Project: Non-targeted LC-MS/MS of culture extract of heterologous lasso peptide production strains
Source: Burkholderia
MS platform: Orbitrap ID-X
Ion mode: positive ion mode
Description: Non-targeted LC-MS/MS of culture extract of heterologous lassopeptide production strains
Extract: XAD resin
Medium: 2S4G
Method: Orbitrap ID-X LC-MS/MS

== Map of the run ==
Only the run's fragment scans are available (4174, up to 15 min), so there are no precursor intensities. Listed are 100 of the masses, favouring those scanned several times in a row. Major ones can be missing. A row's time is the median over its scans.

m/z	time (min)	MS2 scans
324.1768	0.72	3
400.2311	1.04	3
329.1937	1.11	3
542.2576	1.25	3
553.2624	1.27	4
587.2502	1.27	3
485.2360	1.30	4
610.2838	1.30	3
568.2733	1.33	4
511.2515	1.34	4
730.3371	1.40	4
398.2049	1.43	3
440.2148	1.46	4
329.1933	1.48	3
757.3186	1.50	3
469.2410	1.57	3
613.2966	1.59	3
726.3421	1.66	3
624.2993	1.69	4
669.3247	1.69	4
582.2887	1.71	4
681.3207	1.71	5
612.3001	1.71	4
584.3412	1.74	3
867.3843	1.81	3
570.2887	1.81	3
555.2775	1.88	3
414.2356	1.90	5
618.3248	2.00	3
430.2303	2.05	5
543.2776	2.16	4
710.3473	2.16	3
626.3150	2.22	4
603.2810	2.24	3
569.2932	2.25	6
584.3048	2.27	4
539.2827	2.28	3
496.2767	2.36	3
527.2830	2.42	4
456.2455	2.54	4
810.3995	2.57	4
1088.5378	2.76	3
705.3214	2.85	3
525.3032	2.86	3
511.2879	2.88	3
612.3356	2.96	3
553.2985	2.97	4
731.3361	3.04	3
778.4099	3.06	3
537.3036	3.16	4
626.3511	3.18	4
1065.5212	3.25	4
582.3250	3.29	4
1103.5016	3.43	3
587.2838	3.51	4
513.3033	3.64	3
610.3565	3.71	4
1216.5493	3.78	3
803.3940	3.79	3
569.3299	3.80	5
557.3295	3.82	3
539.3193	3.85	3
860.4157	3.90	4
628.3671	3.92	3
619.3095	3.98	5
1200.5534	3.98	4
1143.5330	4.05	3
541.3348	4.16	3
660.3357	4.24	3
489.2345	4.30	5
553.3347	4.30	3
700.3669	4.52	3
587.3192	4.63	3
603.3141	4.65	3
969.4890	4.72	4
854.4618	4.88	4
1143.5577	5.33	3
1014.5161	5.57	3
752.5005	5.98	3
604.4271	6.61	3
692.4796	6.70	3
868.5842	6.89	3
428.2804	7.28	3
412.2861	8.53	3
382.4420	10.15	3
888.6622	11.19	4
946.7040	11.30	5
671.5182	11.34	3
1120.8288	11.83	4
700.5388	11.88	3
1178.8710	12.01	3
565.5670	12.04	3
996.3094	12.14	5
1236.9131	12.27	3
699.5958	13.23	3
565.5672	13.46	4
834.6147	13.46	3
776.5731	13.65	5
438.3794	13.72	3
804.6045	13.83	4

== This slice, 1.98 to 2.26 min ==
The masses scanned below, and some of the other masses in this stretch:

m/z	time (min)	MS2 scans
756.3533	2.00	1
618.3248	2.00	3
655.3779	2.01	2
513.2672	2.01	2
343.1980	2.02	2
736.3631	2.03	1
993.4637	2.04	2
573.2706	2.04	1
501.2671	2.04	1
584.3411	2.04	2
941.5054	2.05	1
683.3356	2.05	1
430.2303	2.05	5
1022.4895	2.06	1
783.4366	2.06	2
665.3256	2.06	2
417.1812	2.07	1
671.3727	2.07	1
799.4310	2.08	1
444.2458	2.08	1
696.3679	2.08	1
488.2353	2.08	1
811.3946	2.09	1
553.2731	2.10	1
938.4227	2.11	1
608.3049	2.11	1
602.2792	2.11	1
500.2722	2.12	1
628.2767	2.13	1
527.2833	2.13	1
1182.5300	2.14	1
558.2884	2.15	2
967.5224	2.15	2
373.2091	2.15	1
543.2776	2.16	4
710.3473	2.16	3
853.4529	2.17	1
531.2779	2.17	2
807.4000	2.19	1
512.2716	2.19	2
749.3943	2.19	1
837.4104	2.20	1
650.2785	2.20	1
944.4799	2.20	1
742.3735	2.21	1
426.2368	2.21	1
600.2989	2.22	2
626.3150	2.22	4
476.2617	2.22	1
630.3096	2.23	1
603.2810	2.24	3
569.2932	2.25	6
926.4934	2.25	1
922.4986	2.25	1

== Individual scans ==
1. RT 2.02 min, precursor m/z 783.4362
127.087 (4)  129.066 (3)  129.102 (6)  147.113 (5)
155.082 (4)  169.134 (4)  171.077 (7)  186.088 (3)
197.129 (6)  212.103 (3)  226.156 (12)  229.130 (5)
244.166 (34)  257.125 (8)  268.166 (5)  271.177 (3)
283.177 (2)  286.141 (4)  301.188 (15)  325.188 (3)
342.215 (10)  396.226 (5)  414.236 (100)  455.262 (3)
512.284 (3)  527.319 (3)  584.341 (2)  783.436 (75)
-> Ion formula probably C34H59N10O11+. Estimated probability 0.50.
Peaks: 129.102: C6H13N2O+; 147.113: C6H15N2O2+; 171.077: C7H11N2O3+; 197.129: C10H17N2O2+; 226.156: C11H20N3O2+; 229.130: C9H17N4O3+; 244.166: C11H22N3O3+; 268.166: C13H22N3O3+; 783.436: C34H59N10O11+ precursor

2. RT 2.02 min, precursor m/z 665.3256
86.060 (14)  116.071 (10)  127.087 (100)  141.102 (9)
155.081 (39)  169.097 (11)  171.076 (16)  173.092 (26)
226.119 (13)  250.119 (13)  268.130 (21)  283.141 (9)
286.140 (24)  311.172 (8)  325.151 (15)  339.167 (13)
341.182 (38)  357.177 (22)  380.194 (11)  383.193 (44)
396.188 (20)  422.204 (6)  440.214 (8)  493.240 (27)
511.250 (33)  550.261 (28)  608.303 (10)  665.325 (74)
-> Likely formula C29H44N8O10 ([M+H]+, ion C29H45N8O10+). Estimated probability 0.92.
Candidates for C29H44N8O10 [M+H]+, with the chance of each: 0.15 CC(NC(=O)C1CCCN1C(=O)CN)C(=O)NCC(=O)N1CCCC1C(=O)N1CC(O)CC1C(=O)NCC(=O)N1CCCC1C(=O)O (in silico); 0.85 other
Peaks: 86.060: C4H8NO+; 116.071: C5H10NO2+; 141.102: C7H13N2O+; 169.097: C8H13N2O2+; 171.076: C7H11N2O3+; 173.092: C7H13N2O3+; 226.119: C10H16N3O3+; 250.119: C12H16N3O3+; 380.194: C17H26N5O5+; 440.214: C19H30N5O7+; 493.240: C22H33N6O7+ (C7H12N2O3 lost); 511.250: C22H35N6O8+ (C7H10N2O2 lost); 550.261: C24H36N7O8+ (C5H9NO2 lost); 608.303: C27H42N7O9+ (C2H3NO lost); 665.325: C29H45N8O10+ precursor

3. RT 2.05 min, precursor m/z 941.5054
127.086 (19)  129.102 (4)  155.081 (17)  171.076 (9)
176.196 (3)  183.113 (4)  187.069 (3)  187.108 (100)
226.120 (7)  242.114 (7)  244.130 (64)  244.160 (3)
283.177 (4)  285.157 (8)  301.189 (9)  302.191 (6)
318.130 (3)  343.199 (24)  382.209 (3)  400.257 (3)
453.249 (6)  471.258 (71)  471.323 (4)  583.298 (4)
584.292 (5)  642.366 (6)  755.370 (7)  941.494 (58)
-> Likely formula C20H34N6O7 ([2M+H]+, ion C40H69N12O14+). Estimated probability 0.79. Class: Polypeptides. Another ion of the same compound would help confirm this.
Peaks: 171.076: C7H11N2O3+; 187.108: C8H15N2O3+; 226.120: C10H16N3O3+; 242.114: C10H16N3O4+; 244.130: C10H18N3O4+

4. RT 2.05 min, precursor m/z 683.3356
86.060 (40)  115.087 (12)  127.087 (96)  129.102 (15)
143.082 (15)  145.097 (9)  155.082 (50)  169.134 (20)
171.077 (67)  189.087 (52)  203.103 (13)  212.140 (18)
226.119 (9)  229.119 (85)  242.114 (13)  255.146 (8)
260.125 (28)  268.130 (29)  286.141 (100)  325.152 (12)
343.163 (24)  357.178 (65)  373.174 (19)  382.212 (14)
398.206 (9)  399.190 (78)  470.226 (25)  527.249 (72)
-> Ion formula probably C29H47N8O11+. Another ion of the same compound would help confirm this. Estimated probability 0.83.
Peaks: 86.060: C4H8NO+; 115.087: C5H11N2O+; 129.102: C6H13N2O+; 143.082: C6H11N2O2+; 145.097: C6H13N2O2+; 169.134: C9H17N2O+; 171.077: C7H11N2O3+; 189.087: C7H13N2O4+; 212.140: C10H18N3O2+; 226.119: C10H16N3O3+; 255.146: C11H19N4O3+; 373.174: C16H21N8O3+; 382.212: C22H28N3O3+; 399.190: C18H23N8O3+

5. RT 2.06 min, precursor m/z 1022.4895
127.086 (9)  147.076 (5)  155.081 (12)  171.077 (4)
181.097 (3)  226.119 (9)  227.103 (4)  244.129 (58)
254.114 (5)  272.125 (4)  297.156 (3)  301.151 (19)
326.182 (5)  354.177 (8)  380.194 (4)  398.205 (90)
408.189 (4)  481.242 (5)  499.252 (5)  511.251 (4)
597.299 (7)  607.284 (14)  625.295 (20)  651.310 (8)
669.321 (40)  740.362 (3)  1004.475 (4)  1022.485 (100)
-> Fragments with one fitting formula: 147.076 C5H11N2O3+. Formula: undetermined. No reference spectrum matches.

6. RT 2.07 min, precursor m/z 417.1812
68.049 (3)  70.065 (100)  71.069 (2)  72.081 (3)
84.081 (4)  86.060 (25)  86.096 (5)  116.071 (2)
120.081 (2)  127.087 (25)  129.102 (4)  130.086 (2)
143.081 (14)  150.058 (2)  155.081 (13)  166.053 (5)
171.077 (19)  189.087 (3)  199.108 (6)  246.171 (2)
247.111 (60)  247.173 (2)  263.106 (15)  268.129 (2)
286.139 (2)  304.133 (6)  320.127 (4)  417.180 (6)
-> Likely formula C17H28N4O6S ([M+H]+, ion C17H29N4O6S+). Estimated probability 0.92.
Candidates for C17H28N4O6S [M+H]+, with the chance of each: 0.11 CSCCC(NC(=O)C1CCCN1C(=O)CNC(=O)C1CC(O)CN1)C(=O)O (in silico); 0.04 CSCCC(NC(=O)C1CCCN1C(=O)C1CC(O)CN1C(=O)CN)C(=O)O (in silico); 0.85 other
Peaks: 70.065: C4H8N+; 84.081: C5H10N+; 86.060: C4H8NO+; 86.096: C5H12N+; 143.081: C6H11N2O2+; 166.053: C5H12NO3S+; 171.077: C7H11N2O3+; 199.108: C9H15N2O3+; 247.111: C10H19N2O3S+ (C7H10N2O3 lost); 263.106: C10H19N2O4S+ (C7H10N2O2 lost); 304.133: C12H22N3O4S+ (C5H7NO2 lost); 417.180: C17H29N4O6S+ precursor

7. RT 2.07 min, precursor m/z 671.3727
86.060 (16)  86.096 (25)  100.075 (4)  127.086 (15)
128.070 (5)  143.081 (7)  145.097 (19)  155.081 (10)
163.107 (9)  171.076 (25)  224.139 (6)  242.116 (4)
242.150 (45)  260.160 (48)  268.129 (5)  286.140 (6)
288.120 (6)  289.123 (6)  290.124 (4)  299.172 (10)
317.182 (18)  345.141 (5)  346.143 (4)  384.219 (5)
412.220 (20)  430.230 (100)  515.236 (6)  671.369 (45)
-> Ion formula probably C29H51N8O10+. Estimated probability 0.59.
Peaks: 86.060: C4H8NO+; 86.096: C5H12N+; 128.070: C6H10NO2+; 143.081: C6H11N2O2+; 145.097: C6H13N2O2+; 163.107: C6H15N2O3+; 171.076: C7H11N2O3+; 224.139: C11H18N3O2+; 242.150: C11H20N3O3+; 260.160: C11H22N3O4+; 268.129: C12H18N3O4+; 317.182: C13H25N4O5+; 346.143: C22H20NO3+; 384.219: C12H30N7O7+; 412.220: C18H30N5O6+; 430.230: C18H32N5O7+; 515.236: C22H35N4O10+ (C7H16N4 lost); 671.369: C29H51N8O10+ precursor

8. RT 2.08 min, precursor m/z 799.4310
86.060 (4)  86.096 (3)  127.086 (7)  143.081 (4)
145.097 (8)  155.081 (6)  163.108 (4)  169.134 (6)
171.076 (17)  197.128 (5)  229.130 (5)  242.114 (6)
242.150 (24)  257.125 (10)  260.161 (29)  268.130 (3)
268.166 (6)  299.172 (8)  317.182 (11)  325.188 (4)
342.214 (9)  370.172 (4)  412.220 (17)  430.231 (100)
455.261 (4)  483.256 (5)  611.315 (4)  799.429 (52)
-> Likely formula C17H29N5O6 ([2M+H]+, ion C34H59N10O12+). Another ion of the same compound would help confirm this. Estimated probability 0.74.
Peaks: 86.060: C4H8NO+; 143.081: C6H11N2O2+; 145.097: C6H13N2O2+; 163.108: C6H15N2O3+; 169.134: C9H17N2O+; 171.076: C7H11N2O3+; 197.128: C10H17N2O2+; 229.130: C9H17N4O3+; 242.150: C11H20N3O3+; 257.125: C10H17N4O4+; 260.161: C11H22N3O4+; 268.166: C13H22N3O3+; 799.429: C34H59N10O12+ precursor

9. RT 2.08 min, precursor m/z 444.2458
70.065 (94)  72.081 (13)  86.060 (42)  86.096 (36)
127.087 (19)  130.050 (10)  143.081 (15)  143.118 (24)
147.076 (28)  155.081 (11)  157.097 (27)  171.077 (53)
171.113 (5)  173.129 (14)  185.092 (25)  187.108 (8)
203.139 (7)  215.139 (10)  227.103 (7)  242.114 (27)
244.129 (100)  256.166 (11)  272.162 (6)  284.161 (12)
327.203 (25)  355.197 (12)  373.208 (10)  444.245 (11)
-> Likely formula C19H33N5O7 ([M+H]+, ion C19H34N5O7+). Estimated probability 0.93.
Peaks: 70.065: C4H8N+; 72.081: C4H10N+; 86.060: C4H8NO+; 86.096: C5H12N+; 130.050: C5H8NO3+; 143.081: C6H11N2O2+; 143.118: C7H15N2O+; 147.076: C5H11N2O3+; 157.097: C7H13N2O2+; 171.077: C7H11N2O3+; 171.113: C8H15N2O2+; 173.129: C8H17N2O2+; 185.092: C8H13N2O3+; 187.108: C8H15N2O3+; 203.139: C9H19N2O3+; 215.139: C10H19N2O3+; 227.103: C10H15N2O4+; 242.114: C10H16N3O4+; 244.129: C10H18N3O4+; 256.166: C12H22N3O3+ (C7H12N2O4 lost); 272.162: C12H22N3O4+ (C7H12N2O3 lost); 284.161: C13H22N3O4+ (C6H12N2O3 lost); 327.203: C15H27N4O4+ (C4H7NO3 lost); 355.197: C16H27N4O5+ (C3H7NO2 lost); 373.208: C16H29N4O6+ (C3H5NO lost); 444.245: C19H34N5O7+ precursor

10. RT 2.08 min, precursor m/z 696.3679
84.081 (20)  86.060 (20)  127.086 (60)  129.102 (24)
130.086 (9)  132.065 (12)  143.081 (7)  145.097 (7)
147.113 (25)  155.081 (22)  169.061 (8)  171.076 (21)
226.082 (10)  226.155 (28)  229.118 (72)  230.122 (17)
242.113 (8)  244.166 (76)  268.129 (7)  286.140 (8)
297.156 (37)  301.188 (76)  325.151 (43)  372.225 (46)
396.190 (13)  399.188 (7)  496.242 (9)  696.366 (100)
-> Fragments with one fitting formula: 171.076 C7H11N2O3+, 169.061 C7H9N2O3+, 147.113 C6H15N2O2+, 145.097 C6H13N2O2+, 143.081 C6H11N2O2+, 132.065 C5H10NO3+, 130.086 C6H12NO2+, 86.060 C4H8NO+, 84.081 C5H10N+. Often a marker: 84.081 (lysine or pipecolate immonium); isomers are possible. Formula candidates: C29H54N5O14+, score 0.09. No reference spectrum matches.

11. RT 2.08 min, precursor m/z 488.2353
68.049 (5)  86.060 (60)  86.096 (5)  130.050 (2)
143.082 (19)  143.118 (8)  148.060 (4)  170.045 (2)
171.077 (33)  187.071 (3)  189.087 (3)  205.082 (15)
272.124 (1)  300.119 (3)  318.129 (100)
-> Tentatively CC(C)CC(NC(=O)CN)C(=O)N1CC(O)CC1C(=O)NCC(=O)NC(CCC(=O)O)C(=O)O or a related isomer (C20H33N5O9, [M+H]+). Estimated probability 0.52. Class: Carboxylic acids and derivatives.
Candidates for C20H33N5O9 [M+H]+, with the chance of each: 0.41 CC(C)CC(NC(=O)CN)C(=O)N1CC(O)CC1C(=O)NCC(=O)NC(CCC(=O)O)C(=O)O; 0.04 CCC(C)C(NC(=O)CN)C(=O)N1CC(O)CC1C(=O)NCC(=O)NC(CCC(=O)O)C(=O)O (in silico); 0.55 other
Peaks: 68.049: C4H6N+; 86.060: C4H8NO+; 86.096: C5H12N+; 143.082: C6H11N2O2+; 143.118: C7H15N2O+; 148.060: C5H10NO4+; 171.077: C7H11N2O3+; 205.082: C7H13N2O5+; 318.129: C12H20N3O7+ (C8H14N2O2 lost)

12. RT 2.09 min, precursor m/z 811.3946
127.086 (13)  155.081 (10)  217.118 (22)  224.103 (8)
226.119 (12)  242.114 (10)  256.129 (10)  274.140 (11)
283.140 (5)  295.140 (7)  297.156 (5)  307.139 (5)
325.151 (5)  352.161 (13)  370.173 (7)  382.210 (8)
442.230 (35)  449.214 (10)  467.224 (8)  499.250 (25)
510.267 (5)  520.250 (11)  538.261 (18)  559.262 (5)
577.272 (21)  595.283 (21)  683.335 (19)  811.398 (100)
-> Likely formula C34H54N10O13 ([M+H]+, ion C34H55N10O13+). Estimated probability 0.75.
Candidates for C34H54N10O13 [M+H]+, with the chance of each: 0.13 CC(N)C(=O)NCC(=O)N1CCCC1C(=O)NC(CO)C(=O)NCC(=O)N1CCCC1C(=O)NC(C)C(=O)NCC(=O)N1CCCC1C(=O)NC(C(=O)O)C(C)O (in silico); 0.87 other
Peaks: 217.118: C9H17N2O4+; 224.103: C10H14N3O3+; 226.119: C10H16N3O3+; 242.114: C10H16N3O4+; 256.129: C11H18N3O4+; 295.140: C13H19N4O4+; 811.398: C34H55N10O13+ precursor

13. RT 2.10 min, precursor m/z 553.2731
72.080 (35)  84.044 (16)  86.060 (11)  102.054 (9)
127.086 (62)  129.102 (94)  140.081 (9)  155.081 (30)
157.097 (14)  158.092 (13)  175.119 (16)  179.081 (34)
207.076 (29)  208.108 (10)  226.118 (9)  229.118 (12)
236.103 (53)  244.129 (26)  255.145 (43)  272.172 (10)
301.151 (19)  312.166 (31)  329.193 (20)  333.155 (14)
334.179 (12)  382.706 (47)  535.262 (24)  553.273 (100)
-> Precursor loses H2O to 535.262. Fragments with one fitting formula: 158.092 C6H12N3O2+, 140.081 C6H10N3O+, 102.054 C4H8NO2+, 86.060 C4H8NO+, 84.044 C4H6NO+, 72.080 C4H10N+. Often a marker: 84.044 (glutamate or glutamine fragment); isomers are possible. Formula: undetermined. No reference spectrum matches.

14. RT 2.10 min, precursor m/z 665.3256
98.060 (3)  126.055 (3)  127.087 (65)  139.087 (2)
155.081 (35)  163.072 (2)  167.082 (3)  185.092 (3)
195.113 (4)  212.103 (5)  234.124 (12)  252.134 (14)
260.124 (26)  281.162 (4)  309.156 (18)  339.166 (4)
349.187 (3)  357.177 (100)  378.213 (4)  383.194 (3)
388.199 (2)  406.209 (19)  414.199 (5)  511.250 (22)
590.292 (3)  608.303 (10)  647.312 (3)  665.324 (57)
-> Likely formula C29H44N8O10 ([M+H]+, ion C29H45N8O10+). Estimated probability 0.85. Class: Polypeptides. This scan alone may not settle the call.
Candidates for C29H44N8O10 [M+H]+, with the chance of each: 0.12 CC(NC(=O)C1CCCN1C(=O)CN)C(=O)NCC(=O)N1CCCC1C(=O)N1CC(O)CC1C(=O)NCC(=O)N1CCCC1C(=O)O (in silico); 0.88 other
Peaks: 212.103: C9H14N3O3+; 234.124: C12H16N3O2+; 252.134: C12H18N3O3+; 260.124: C10H18N3O5+; 414.199: C17H28N5O7+; 511.250: C22H35N6O8+ (C7H10N2O2 lost); 608.303: C27H42N7O9+ (C2H3NO lost); 665.324: C29H45N8O10+ precursor

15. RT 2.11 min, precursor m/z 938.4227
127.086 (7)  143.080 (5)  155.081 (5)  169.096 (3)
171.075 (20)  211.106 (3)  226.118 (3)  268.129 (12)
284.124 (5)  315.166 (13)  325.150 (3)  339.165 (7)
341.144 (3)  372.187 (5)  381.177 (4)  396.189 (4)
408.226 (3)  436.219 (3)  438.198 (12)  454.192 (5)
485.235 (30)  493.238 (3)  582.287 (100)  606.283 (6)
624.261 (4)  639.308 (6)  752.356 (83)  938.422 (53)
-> Ion formula probably C39H60N11O16+. Estimated probability 0.67.
Peaks: 171.075: C5H9N5O2+•; 268.129: C12H18N3O4+; 284.124: C12H18N3O5+; 938.422: C39H60N11O16+ precursor

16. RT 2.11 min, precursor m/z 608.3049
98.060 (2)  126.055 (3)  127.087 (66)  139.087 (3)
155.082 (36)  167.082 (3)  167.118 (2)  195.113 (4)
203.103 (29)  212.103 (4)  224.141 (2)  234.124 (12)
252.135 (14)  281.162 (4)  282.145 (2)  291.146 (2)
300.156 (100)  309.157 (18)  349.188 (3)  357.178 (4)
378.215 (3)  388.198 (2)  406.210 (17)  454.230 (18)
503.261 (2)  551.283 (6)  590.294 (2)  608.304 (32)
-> Ion formula probably C27H42N7O9+. Estimated probability 0.78.
Peaks: 203.103: C8H15N2O4+; 212.103: C9H14N3O3+; 234.124: C12H16N3O2+; 252.135: C12H18N3O3+; 309.157: C14H21N4O4+; 406.210: C19H28N5O5+; 454.230: C20H32N5O7+ (C7H10N2O2 lost); 551.283: C25H39N6O8+ (C2H3NO lost); 608.304: C27H42N7O9+ precursor

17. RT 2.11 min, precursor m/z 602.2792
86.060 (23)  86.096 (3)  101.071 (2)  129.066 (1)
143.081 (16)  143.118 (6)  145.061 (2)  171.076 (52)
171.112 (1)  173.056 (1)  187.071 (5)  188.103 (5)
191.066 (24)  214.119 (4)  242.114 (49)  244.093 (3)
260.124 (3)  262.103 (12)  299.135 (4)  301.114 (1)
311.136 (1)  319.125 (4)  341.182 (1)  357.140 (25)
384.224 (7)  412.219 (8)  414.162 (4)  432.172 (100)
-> Likely formula C24H39N7O11 ([M+H]+, ion C24H40N7O11+). Estimated probability 0.99.
Peaks: 86.060: C4H8NO+; 143.081: C6H11N2O2+; 143.118: C7H15N2O+; 171.076: C7H11N2O3+; 187.071: C7H11N2O4+; 188.103: C7H14N3O3+; 191.066: C6H11N2O5+; 214.119: C9H16N3O3+; 242.114: C10H16N3O4+; 262.103: C9H16N3O6+; 414.162: C16H24N5O8+ (C8H16N2O3 lost); 432.172: C16H26N5O9+ (C8H14N2O2 lost)

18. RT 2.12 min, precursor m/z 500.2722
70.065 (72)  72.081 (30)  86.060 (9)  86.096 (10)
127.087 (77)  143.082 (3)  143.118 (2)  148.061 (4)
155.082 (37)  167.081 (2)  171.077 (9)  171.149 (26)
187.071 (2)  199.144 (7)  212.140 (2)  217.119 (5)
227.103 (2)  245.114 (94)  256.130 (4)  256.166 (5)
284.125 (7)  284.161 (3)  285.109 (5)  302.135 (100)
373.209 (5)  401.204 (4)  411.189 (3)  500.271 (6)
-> Likely formula C22H37N5O8 ([M+H]+, ion C22H38N5O8+). Estimated probability 0.98.
Candidates for C22H37N5O8 [M+H]+, with the chance of each: 0.17 CC(C)C(N)C(=O)NC(C(=O)NCC(=O)N1CCCC1C(=O)NC(CCC(=O)O)C(=O)O)C(C)C (in silico); 0.83 other
Peaks: 70.065: C4H8N+; 72.081: C4H10N+; 86.060: C4H8NO+; 86.096: C5H12N+; 148.061: C5H10NO4+; 171.077: C7H11N2O3+; 171.149: C9H19N2O+; 199.144: C10H19N2O2+; 217.119: C9H17N2O4+; 245.114: C10H17N2O5+; 256.130: C11H18N3O4+; 256.166: C12H22N3O3+; 284.125: C12H18N3O5+; 285.109: C12H17N2O6+; 302.135: C12H20N3O6+ (C10H18N2O2 lost); 373.209: C16H29N4O6+ (C6H9NO2 lost); 500.271: C22H38N5O8+ precursor

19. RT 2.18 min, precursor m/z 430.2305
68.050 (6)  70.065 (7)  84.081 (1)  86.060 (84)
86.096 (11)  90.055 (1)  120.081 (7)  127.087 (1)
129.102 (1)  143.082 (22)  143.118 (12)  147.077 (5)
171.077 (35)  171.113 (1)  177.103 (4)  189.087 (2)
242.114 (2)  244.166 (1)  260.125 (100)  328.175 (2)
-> Likely formula C18H31N5O7 ([M+H]+, ion C18H32N5O7+). Estimated probability 0.99.
Candidates for C18H31N5O7 [M+H]+, with the chance of each: 0.08 CC(C)CC(NC(=O)CN)C(=O)N1CC(O)CC1C(=O)NCC(=O)NC(C)C(=O)O (in silico); 0.03 CCC(C)C(NC(=O)CN)C(=O)N1CC(O)CC1C(=O)NCC(=O)NC(C)C(=O)O (in silico); 0.89 other
Peaks: 68.050: C4H6N+; 70.065: C4H8N+; 86.060: C4H8NO+; 86.096: C5H12N+; 120.081: C8H10N+; 143.082: C6H11N2O2+; 143.118: C7H15N2O+; 147.077: C5H11N2O3+; 171.077: C7H11N2O3+; 260.125: C10H18N3O5+ (C8H14N2O2 lost)

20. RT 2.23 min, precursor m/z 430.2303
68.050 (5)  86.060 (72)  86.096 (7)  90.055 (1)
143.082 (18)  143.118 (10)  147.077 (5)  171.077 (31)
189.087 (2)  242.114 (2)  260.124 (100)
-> Likely formula C18H31N5O7 ([M+H]+, ion C18H32N5O7+). Estimated probability 1.00. Class: Carboxylic acids and derivatives.
Candidates for C18H31N5O7 [M+H]+, with the chance of each: 0.08 CC(C)CC(NC(=O)CN)C(=O)N1CC(O)CC1C(=O)NCC(=O)NC(C)C(=O)O (in silico); 0.03 CCC(C)C(NC(=O)CN)C(=O)N1CC(O)CC1C(=O)NCC(=O)NC(C)C(=O)O (in silico); 0.89 other
Peaks: 68.050: C4H6N+; 86.060: C4H8NO+; 86.096: C5H12N+; 143.082: C6H11N2O2+; 143.118: C7H15N2O+; 147.077: C5H11N2O3+; 171.077: C7H11N2O3+; 260.124: C10H18N3O5+ (C8H14N2O2 lost)

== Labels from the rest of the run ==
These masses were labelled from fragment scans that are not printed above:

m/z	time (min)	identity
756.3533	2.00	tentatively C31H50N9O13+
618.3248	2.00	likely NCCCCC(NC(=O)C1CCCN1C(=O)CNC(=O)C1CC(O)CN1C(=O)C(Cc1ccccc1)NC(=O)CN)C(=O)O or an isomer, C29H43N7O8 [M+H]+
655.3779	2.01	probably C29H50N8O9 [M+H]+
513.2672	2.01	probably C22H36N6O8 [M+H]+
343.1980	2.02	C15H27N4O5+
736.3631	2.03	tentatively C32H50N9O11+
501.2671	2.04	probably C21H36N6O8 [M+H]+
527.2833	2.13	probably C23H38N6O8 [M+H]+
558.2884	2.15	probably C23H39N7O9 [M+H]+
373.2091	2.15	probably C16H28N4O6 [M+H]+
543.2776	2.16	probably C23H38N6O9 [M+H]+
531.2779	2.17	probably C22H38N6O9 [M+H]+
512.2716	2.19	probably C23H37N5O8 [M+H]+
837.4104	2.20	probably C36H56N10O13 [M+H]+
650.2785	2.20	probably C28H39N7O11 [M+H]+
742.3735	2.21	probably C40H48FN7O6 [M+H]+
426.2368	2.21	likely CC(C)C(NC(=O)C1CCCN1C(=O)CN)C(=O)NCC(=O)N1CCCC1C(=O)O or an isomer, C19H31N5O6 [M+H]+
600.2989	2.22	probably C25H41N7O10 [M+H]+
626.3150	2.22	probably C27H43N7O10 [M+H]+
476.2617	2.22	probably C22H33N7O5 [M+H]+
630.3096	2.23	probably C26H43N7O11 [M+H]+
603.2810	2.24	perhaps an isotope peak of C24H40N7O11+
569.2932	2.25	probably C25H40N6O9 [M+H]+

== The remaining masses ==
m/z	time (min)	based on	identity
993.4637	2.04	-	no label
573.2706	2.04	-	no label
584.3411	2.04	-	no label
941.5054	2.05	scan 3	probably C20H34N6O7 [2M+H]+
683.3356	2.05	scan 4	tentatively C29H47N8O11+
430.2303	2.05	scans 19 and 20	probably C18H31N5O7 [M+H]+
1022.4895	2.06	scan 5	no label
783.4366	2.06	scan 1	tentatively C34H59N10O11+
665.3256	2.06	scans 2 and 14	probably C29H44N8O10 [M+H]+
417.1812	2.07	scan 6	probably C17H28N4O6S [M+H]+
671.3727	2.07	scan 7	tentatively C29H51N8O10+
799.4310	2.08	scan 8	probably C17H29N5O6 [2M+H]+
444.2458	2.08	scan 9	probably C19H33N5O7 [M+H]+
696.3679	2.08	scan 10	no label
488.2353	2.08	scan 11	tentatively CC(C)CC(NC(=O)CN)C(=O)N1CC(O)CC1C(=O)NCC(=O)NC(CCC(=O)O)C(=O)O or an isomer, C20H33N5O9 [M+H]+
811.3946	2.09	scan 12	probably C34H54N10O13 [M+H]+
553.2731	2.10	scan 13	no label
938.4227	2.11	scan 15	tentatively C39H60N11O16+
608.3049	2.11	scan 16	tentatively C27H42N7O9+
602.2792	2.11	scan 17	probably C24H39N7O11 [M+H]+
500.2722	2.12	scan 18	probably C22H37N5O8 [M+H]+
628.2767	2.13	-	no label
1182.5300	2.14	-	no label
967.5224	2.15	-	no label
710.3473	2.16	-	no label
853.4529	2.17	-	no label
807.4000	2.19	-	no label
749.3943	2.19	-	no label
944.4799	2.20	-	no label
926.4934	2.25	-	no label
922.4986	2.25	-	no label